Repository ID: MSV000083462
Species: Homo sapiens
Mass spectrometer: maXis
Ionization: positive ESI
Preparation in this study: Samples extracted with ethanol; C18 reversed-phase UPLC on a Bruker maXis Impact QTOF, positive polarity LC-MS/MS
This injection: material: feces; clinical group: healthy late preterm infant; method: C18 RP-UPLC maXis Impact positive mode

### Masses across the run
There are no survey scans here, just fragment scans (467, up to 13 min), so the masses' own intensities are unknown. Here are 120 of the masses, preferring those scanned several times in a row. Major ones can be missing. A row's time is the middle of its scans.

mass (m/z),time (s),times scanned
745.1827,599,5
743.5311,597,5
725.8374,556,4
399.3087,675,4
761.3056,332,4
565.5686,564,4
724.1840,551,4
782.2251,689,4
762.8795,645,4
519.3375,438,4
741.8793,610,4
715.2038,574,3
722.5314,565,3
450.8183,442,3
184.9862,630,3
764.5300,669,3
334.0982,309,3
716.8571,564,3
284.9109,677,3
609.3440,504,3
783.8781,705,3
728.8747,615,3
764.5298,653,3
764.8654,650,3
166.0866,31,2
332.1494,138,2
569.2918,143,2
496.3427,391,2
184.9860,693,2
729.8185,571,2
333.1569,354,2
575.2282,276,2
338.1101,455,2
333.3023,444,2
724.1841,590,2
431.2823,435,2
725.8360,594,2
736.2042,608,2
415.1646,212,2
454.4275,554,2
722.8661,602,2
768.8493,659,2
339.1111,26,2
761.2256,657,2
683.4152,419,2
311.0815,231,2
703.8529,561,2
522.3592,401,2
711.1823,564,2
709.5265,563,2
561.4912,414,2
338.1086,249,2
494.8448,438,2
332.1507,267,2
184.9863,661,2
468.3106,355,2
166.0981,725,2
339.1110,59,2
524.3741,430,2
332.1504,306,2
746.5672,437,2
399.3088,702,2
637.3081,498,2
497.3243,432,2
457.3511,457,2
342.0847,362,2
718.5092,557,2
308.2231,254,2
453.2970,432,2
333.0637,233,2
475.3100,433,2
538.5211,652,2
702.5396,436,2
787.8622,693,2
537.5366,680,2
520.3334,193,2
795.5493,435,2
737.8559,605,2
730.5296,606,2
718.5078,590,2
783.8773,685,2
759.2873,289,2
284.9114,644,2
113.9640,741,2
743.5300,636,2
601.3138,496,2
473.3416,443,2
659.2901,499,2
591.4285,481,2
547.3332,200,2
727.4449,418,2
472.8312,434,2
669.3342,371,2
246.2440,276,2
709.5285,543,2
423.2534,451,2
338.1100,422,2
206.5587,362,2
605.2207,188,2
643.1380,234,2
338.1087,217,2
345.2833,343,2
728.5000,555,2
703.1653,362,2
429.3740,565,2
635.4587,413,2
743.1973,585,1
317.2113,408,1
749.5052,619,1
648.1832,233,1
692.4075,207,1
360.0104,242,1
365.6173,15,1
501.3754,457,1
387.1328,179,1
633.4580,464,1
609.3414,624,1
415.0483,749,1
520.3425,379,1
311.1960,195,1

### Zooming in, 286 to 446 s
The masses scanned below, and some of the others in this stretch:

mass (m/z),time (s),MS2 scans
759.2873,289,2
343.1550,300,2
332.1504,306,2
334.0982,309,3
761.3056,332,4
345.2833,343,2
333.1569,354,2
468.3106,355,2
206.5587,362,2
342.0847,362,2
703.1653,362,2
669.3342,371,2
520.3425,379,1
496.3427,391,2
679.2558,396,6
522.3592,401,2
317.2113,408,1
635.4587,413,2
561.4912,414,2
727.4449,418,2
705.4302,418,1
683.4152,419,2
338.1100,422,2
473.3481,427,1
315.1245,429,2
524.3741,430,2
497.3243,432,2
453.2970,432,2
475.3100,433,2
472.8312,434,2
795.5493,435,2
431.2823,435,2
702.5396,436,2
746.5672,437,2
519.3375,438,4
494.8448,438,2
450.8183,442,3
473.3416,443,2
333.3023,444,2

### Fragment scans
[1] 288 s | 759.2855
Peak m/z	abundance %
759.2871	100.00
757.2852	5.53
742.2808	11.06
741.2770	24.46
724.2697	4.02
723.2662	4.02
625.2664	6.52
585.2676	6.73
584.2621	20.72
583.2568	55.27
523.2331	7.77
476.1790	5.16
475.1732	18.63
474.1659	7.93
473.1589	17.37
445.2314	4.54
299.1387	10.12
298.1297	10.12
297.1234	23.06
Likely formula C39H42N4O12 ([M+H]+, ion C39H43N4O12+).
Peak assignments: 741.2770: C39H41N4O11+ (loss of H2O) | 723.2662: C39H39N4O10+ (loss of 2 H2O) | 297.1234: C17H17N2O3+

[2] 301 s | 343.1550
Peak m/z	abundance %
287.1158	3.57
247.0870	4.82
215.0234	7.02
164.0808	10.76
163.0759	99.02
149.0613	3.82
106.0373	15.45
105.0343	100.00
[M+H]+ of C20H22O5; best candidate, uncertain: Di(propylene glycol) dibenzoate, CC(COCC(C)OC(=O)c1ccccc1)OC(=O)c1ccccc1.
Possible structures for C20H22O5 [M+H]+ (probability): 60% Di(propylene glycol) dibenzoate, CC(COCC(C)OC(=O)c1ccccc1)OC(=O)c1ccccc1 | 11% 2-(2-benzoyloxypropoxy)propyl benzoate, CC(COC(=O)c1ccccc1)OCC(C)OC(=O)c1ccccc1 | 10% 3-(3-benzoyloxypropoxy)propyl benzoate, O=C(OCCCOCCCOC(=O)c1ccccc1)c1ccccc1 | 9% 2-(1-benzoyloxypropan-2-yloxy)propyl benzoate, CC(COC(=O)c1ccccc1)OC(C)COC(=O)c1ccccc1 | 10% none of these
Peak assignments: 163.0759: C10H11O2+ (loss of C10H12O3) | 105.0343: C7H5O+

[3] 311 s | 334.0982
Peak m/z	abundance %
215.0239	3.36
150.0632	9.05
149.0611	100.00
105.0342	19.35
Unassigned.

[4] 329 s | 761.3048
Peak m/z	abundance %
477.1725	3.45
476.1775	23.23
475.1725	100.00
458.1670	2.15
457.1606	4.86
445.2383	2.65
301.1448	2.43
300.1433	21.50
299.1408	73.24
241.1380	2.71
Best ion formula, uncertain: C39H45N4O12+.
Peak assignments: 299.1408: C17H19N2O3+

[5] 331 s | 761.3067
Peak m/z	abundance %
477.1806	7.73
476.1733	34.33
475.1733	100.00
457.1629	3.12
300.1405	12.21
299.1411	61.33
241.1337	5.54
Likely formula C39H44N4O12 ([M+H]+, ion C39H45N4O12+). Likely class: Tetrapyrroles and derivatives.
Possible structures for C39H44N4O12 [M+H]+ (probability): 22% Bilirubin glucuronide, C=CC1=C(C)C(=Cc2[nH]c(Cc3[nH]c(C=C4NC(=O)C(C)=C4C=C)c(C)c3CCC(=O)O)c(CCC(=O)OC3OC(C(=O)O)C(O)C(O)C3O)c2C)NC1=O | 13% mono(glucosyluronic acid)bilirubin, C=CC1=C(C)C(=Cc2[nH]c(Cc3[nH]c(C=C4NC(=O)C(C)=C4C=C)c(C)c3CCC(=O)OC3OC(C(=O)O)C(O)C(O)C3O)c(CCC(=O)O)c2C)NC1=O | 12% C=CC1=C(C)C(=Cc2[nH]c(Cc3[nH]c(C=C4NC(=O)C(C)=C4C=C)c(C)c3CCC(=O)O)c(CCC(=O)OC3C(O)OC(C(=O)O)C(O)C3O)c2C)NC1=O | 4% C=CC1=C(C)C(=Cc2[nH]c(Cc3[nH]c(C=C4NC(=O)C(C)=C4C=C)c(C)c3CCC(=O)OC3C(O)C(O)OC(C(=O)O)C3O)c(CCC(=O)O)c2C)NC1=O | 3% C=CC1=C(C)C(=Cc2[nH]c(Cc3[nH]c(C=C4NC(=O)C(C)=C4C=C)c(C)c3CCC(=O)O)c(CCC(=O)OC3C(O)C(O)OC(C(=O)O)C3O)c2C)NC1=O | 46% none of these
Peak assignments: 476.1733: C27H26NO7+ | 299.1411: C17H19N2O3+ | 241.1337: C15H17N2O+

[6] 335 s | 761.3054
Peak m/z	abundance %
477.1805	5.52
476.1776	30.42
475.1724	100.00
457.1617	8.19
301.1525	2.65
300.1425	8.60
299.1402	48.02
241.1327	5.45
Likely formula C39H44N4O12 ([M+H]+, ion C39H45N4O12+).
Possible structures for C39H44N4O12 [M+H]+ (probability): 22% Bilirubin glucuronide, C=CC1=C(C)C(=Cc2[nH]c(Cc3[nH]c(C=C4NC(=O)C(C)=C4C=C)c(C)c3CCC(=O)O)c(CCC(=O)OC3OC(C(=O)O)C(O)C(O)C3O)c2C)NC1=O | 13% mono(glucosyluronic acid)bilirubin, C=CC1=C(C)C(=Cc2[nH]c(Cc3[nH]c(C=C4NC(=O)C(C)=C4C=C)c(C)c3CCC(=O)OC3OC(C(=O)O)C(O)C(O)C3O)c(CCC(=O)O)c2C)NC1=O | 12% C=CC1=C(C)C(=Cc2[nH]c(Cc3[nH]c(C=C4NC(=O)C(C)=C4C=C)c(C)c3CCC(=O)O)c(CCC(=O)OC3C(O)OC(C(=O)O)C(O)C3O)c2C)NC1=O | 4% C=CC1=C(C)C(=Cc2[nH]c(Cc3[nH]c(C=C4NC(=O)C(C)=C4C=C)c(C)c3CCC(=O)OC3C(O)C(O)OC(C(=O)O)C3O)c(CCC(=O)O)c2C)NC1=O | 3% C=CC1=C(C)C(=Cc2[nH]c(Cc3[nH]c(C=C4NC(=O)C(C)=C4C=C)c(C)c3CCC(=O)O)c(CCC(=O)OC3C(O)C(O)OC(C(=O)O)C3O)c2C)NC1=O | 46% none of these
Peak assignments: 299.1402: C17H19N2O3+

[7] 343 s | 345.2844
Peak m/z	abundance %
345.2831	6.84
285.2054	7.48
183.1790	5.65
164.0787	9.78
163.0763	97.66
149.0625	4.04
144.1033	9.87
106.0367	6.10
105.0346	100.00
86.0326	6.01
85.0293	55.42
Best ion formula, uncertain: C19H38NO4+. What was isolated is the M+1 isotope of that ion.

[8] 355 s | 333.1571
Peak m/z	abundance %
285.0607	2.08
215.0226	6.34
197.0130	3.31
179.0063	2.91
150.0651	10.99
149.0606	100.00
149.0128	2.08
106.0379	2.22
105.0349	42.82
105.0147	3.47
Best ion formula, uncertain: C16H21N4O4+. This spectrum alone may not be enough to confirm it.
Possible structures for C16H20N4O4 [M+H]+ (probability): 38% Glutaminyl-tryptophan, NC(=O)CCC(N)C(=O)NC(Cc1c[nH]c2ccccc12)C(=O)O | 3% NC(=O)C(N)CCC(=O)NC(Cc1c[nH]c2ccccc12)C(=O)O | 59% none of these
Peak assignments: 149.0606: C9H9O2+ (loss of C7H12N4O2) | 105.0349: C7H5O+

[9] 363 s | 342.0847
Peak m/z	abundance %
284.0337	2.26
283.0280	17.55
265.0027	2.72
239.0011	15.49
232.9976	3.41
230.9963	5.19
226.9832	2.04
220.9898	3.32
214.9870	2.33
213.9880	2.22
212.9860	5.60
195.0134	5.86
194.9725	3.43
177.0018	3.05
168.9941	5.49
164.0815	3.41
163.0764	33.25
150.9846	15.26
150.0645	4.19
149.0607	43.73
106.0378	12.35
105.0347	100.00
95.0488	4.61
Tentative formulas, best first: C8H22N3NaO6PS+ 0.08.

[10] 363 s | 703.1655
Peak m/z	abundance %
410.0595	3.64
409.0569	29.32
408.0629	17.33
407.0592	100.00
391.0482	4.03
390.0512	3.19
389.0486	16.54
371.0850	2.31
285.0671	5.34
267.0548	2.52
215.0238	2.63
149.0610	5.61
Tentative formulas, best first: C28H35N2O17S+ 0.21.

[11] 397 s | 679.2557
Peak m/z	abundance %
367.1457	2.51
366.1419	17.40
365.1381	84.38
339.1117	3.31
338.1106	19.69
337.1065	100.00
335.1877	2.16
Tentative formulas, best first: C40H39O10+ 0.20.

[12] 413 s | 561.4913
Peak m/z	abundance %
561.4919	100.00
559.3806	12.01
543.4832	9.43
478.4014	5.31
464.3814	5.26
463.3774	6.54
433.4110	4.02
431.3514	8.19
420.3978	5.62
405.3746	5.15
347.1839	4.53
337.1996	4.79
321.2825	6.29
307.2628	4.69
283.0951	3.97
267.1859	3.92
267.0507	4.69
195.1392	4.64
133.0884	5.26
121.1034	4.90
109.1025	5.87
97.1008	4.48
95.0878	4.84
Composition C36H65O4+; not identified further. This scan alone may not settle the call.
Peak assignments: 561.4919: C36H65O4+ (precursor) | 543.4832: C36H63O3+ (loss of H2O) | 478.4014: C30H54O4+• | 463.3774: C29H51O4+ (loss of C7H14) | 431.3514: C28H47O3+ (loss of C8H18O) | 405.3746: C27H49O2+ (loss of C9H16O2) | 321.2825: C21H37O2+ | 307.2628: C20H35O2+ | 195.1392: C12H19O2+ | 109.1025: C8H13+ | 97.1008: C7H13+

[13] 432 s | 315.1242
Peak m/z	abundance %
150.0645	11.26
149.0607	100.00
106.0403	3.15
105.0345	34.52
[M+H]+ of C18H18O5; probably Diethylene glycol dibenzoate, O=C(OCCOCCOC(=O)c1ccccc1)c1ccccc1 or a near isomer.
Possible structures for C18H18O5 [M+H]+ (probability): 42% Diethylene glycol dibenzoate, O=C(OCCOCCOC(=O)c1ccccc1)c1ccccc1 | 58% none of these
Peak assignments: 149.0607: C9H9O2+ (loss of C9H10O3) | 105.0345: C7H5O+

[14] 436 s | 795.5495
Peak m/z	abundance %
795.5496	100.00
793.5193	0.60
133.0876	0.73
Best ion formula, uncertain: C39H80NaO14+. Another ion of the same compound would help confirm this.
Peak assignments: 795.5496: C39H80NaO14+ (precursor) | 133.0876: C6H13O3+

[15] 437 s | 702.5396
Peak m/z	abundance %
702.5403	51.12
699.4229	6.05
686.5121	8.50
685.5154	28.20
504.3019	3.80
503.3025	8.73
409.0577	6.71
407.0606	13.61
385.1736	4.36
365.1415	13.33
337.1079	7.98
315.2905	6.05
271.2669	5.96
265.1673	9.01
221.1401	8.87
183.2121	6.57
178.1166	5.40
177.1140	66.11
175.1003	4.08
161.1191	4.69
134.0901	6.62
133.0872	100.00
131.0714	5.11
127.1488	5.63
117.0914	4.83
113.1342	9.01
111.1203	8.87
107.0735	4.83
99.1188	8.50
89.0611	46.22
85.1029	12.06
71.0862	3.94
Likely formula C35H72O12 ([M+NH4]+, ion C35H76NO12+). This scan alone may not settle the call.
Possible structures for C35H72O12 [M+NH4]+ (probability): 33% CCCCCCCCCCCCCOCCOCCOCCOCCOCCOCCOCCOCCOCCOCCOCCO | 6% CC(C)CCCCCCCCCCOCCOCCOCCOCCOCCOCCOCCOCCOCCOCCOCCO | 61% none of these
Peak assignments: 702.5403: C35H76NO12+ (precursor) | 686.5121: C34H72NO12+ (loss of CH4) | 685.5154: C35H73O12+ (loss of NH3) | 385.1736: C15H29O11+ | 315.2905: C19H39O3+ | 265.1673: C12H25O6+ | 221.1401: C10H21O5+ | 183.2121: C13H27+ | 177.1140: C8H17O4+ | 161.1191: C8H17O3+ | 133.0872: C6H13O3+ | 131.0714: C6H11O3+ | 127.1488: C9H19+ | 117.0914: C6H13O2+ | 113.1342: C8H17+ | 89.0611: C4H9O2+ | 85.1029: C6H13+

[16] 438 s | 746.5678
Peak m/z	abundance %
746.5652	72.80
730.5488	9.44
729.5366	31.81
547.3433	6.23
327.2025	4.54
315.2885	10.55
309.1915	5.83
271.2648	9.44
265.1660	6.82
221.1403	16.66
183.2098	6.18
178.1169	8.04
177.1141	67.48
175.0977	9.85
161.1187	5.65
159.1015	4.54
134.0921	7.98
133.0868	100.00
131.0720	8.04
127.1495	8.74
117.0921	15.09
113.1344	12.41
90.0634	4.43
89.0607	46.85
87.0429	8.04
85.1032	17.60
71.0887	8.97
Likely formula C37H76O13 ([M+NH4]+, ion C37H80NO13+). This scan alone may not settle the call.
Possible structures for C37H76O13 [M+NH4]+ (probability): 32% CCCCCCCCCCCCCOCCOCCOCCOCCOCCOCCOCCOCCOCCOCCOCCOCCO | 68% none of these
Peak assignments: 746.5652: C37H80NO13+ (precursor) | 729.5366: C37H77O13+ (loss of NH3) | 327.2025: C14H31O8+ | 309.1915: C14H29O7+ | 271.2648: C17H35O2+ | 265.1660: C12H25O6+ | 221.1403: C10H21O5+ | 177.1141: C8H17O4+ | 175.0977: C8H15O4+ | 161.1187: C8H17O3+ | 159.1015: C8H15O3+ | 133.0868: C6H13O3+ | 131.0720: C6H11O3+ | 127.1495: C9H19+ | 117.0921: C6H13O2+ | 89.0607: C4H9O2+

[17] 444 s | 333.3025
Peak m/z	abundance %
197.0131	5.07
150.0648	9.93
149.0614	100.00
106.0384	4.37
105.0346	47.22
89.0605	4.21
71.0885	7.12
Best ion formula, uncertain: C19H41O4+. This scan alone may not settle the call. Much of the strong signal is not assigned to this ion.

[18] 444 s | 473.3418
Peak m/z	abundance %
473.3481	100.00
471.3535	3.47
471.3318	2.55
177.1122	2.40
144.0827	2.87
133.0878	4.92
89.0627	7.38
Best ion formula, uncertain: C24H50NaO7+. This scan alone may not settle the call.

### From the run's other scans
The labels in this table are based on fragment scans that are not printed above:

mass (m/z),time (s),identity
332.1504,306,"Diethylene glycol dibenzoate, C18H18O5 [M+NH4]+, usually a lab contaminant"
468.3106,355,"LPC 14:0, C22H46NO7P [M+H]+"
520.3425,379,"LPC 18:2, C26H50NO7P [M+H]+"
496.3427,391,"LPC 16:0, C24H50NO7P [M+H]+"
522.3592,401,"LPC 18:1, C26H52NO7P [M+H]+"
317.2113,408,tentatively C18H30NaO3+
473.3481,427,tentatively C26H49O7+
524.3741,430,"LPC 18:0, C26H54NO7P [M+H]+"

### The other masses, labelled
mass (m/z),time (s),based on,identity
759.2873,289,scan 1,probably C39H42N4O12 [M+H]+
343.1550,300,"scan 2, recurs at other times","tentatively Di(propylene glycol) dibenzoate, C20H22O5 [M+H]+, usually a lab contaminant (perhaps background, or a peak's tail)"
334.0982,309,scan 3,not assigned
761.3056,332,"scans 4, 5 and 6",probably C39H44N4O12 [M+H]+
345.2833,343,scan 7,perhaps an isotope peak of C19H38NO4+
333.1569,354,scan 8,tentatively C16H21N4O4+
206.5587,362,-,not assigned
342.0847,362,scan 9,not assigned
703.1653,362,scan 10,not assigned
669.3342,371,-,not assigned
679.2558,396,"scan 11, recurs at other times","not assigned (perhaps background, or a peak's tail)"
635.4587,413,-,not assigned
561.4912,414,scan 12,probably C36H65O4+
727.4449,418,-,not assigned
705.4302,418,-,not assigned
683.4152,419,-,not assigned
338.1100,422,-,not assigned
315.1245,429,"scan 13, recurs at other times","likely Diethylene glycol dibenzoate or an isomer, C18H18O5 [M+H]+, usually a lab contaminant (perhaps background, or a peak's tail)"
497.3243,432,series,"probably a PEG-type polymer or detergent, in a series with steps of C2H4O"
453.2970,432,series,"probably a PEG-type polymer or detergent, in a series with steps of C2H4O"
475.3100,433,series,"probably a PEG-type polymer or detergent, in a series with steps of C2H4O"
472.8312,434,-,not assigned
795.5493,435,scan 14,tentatively C39H80NaO14+
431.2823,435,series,"probably a PEG-type polymer or detergent, in a series with steps of C2H4O"
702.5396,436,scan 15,probably C35H72O12 [M+NH4]+
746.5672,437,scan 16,probably C37H76O13 [M+NH4]+
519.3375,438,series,"probably a PEG-type polymer or detergent, in a series with steps of C2H4O"
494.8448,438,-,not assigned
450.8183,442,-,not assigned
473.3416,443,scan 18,tentatively C24H50NaO7+
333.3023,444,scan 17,tentatively C19H41O4+ (the spectrum may be mixed)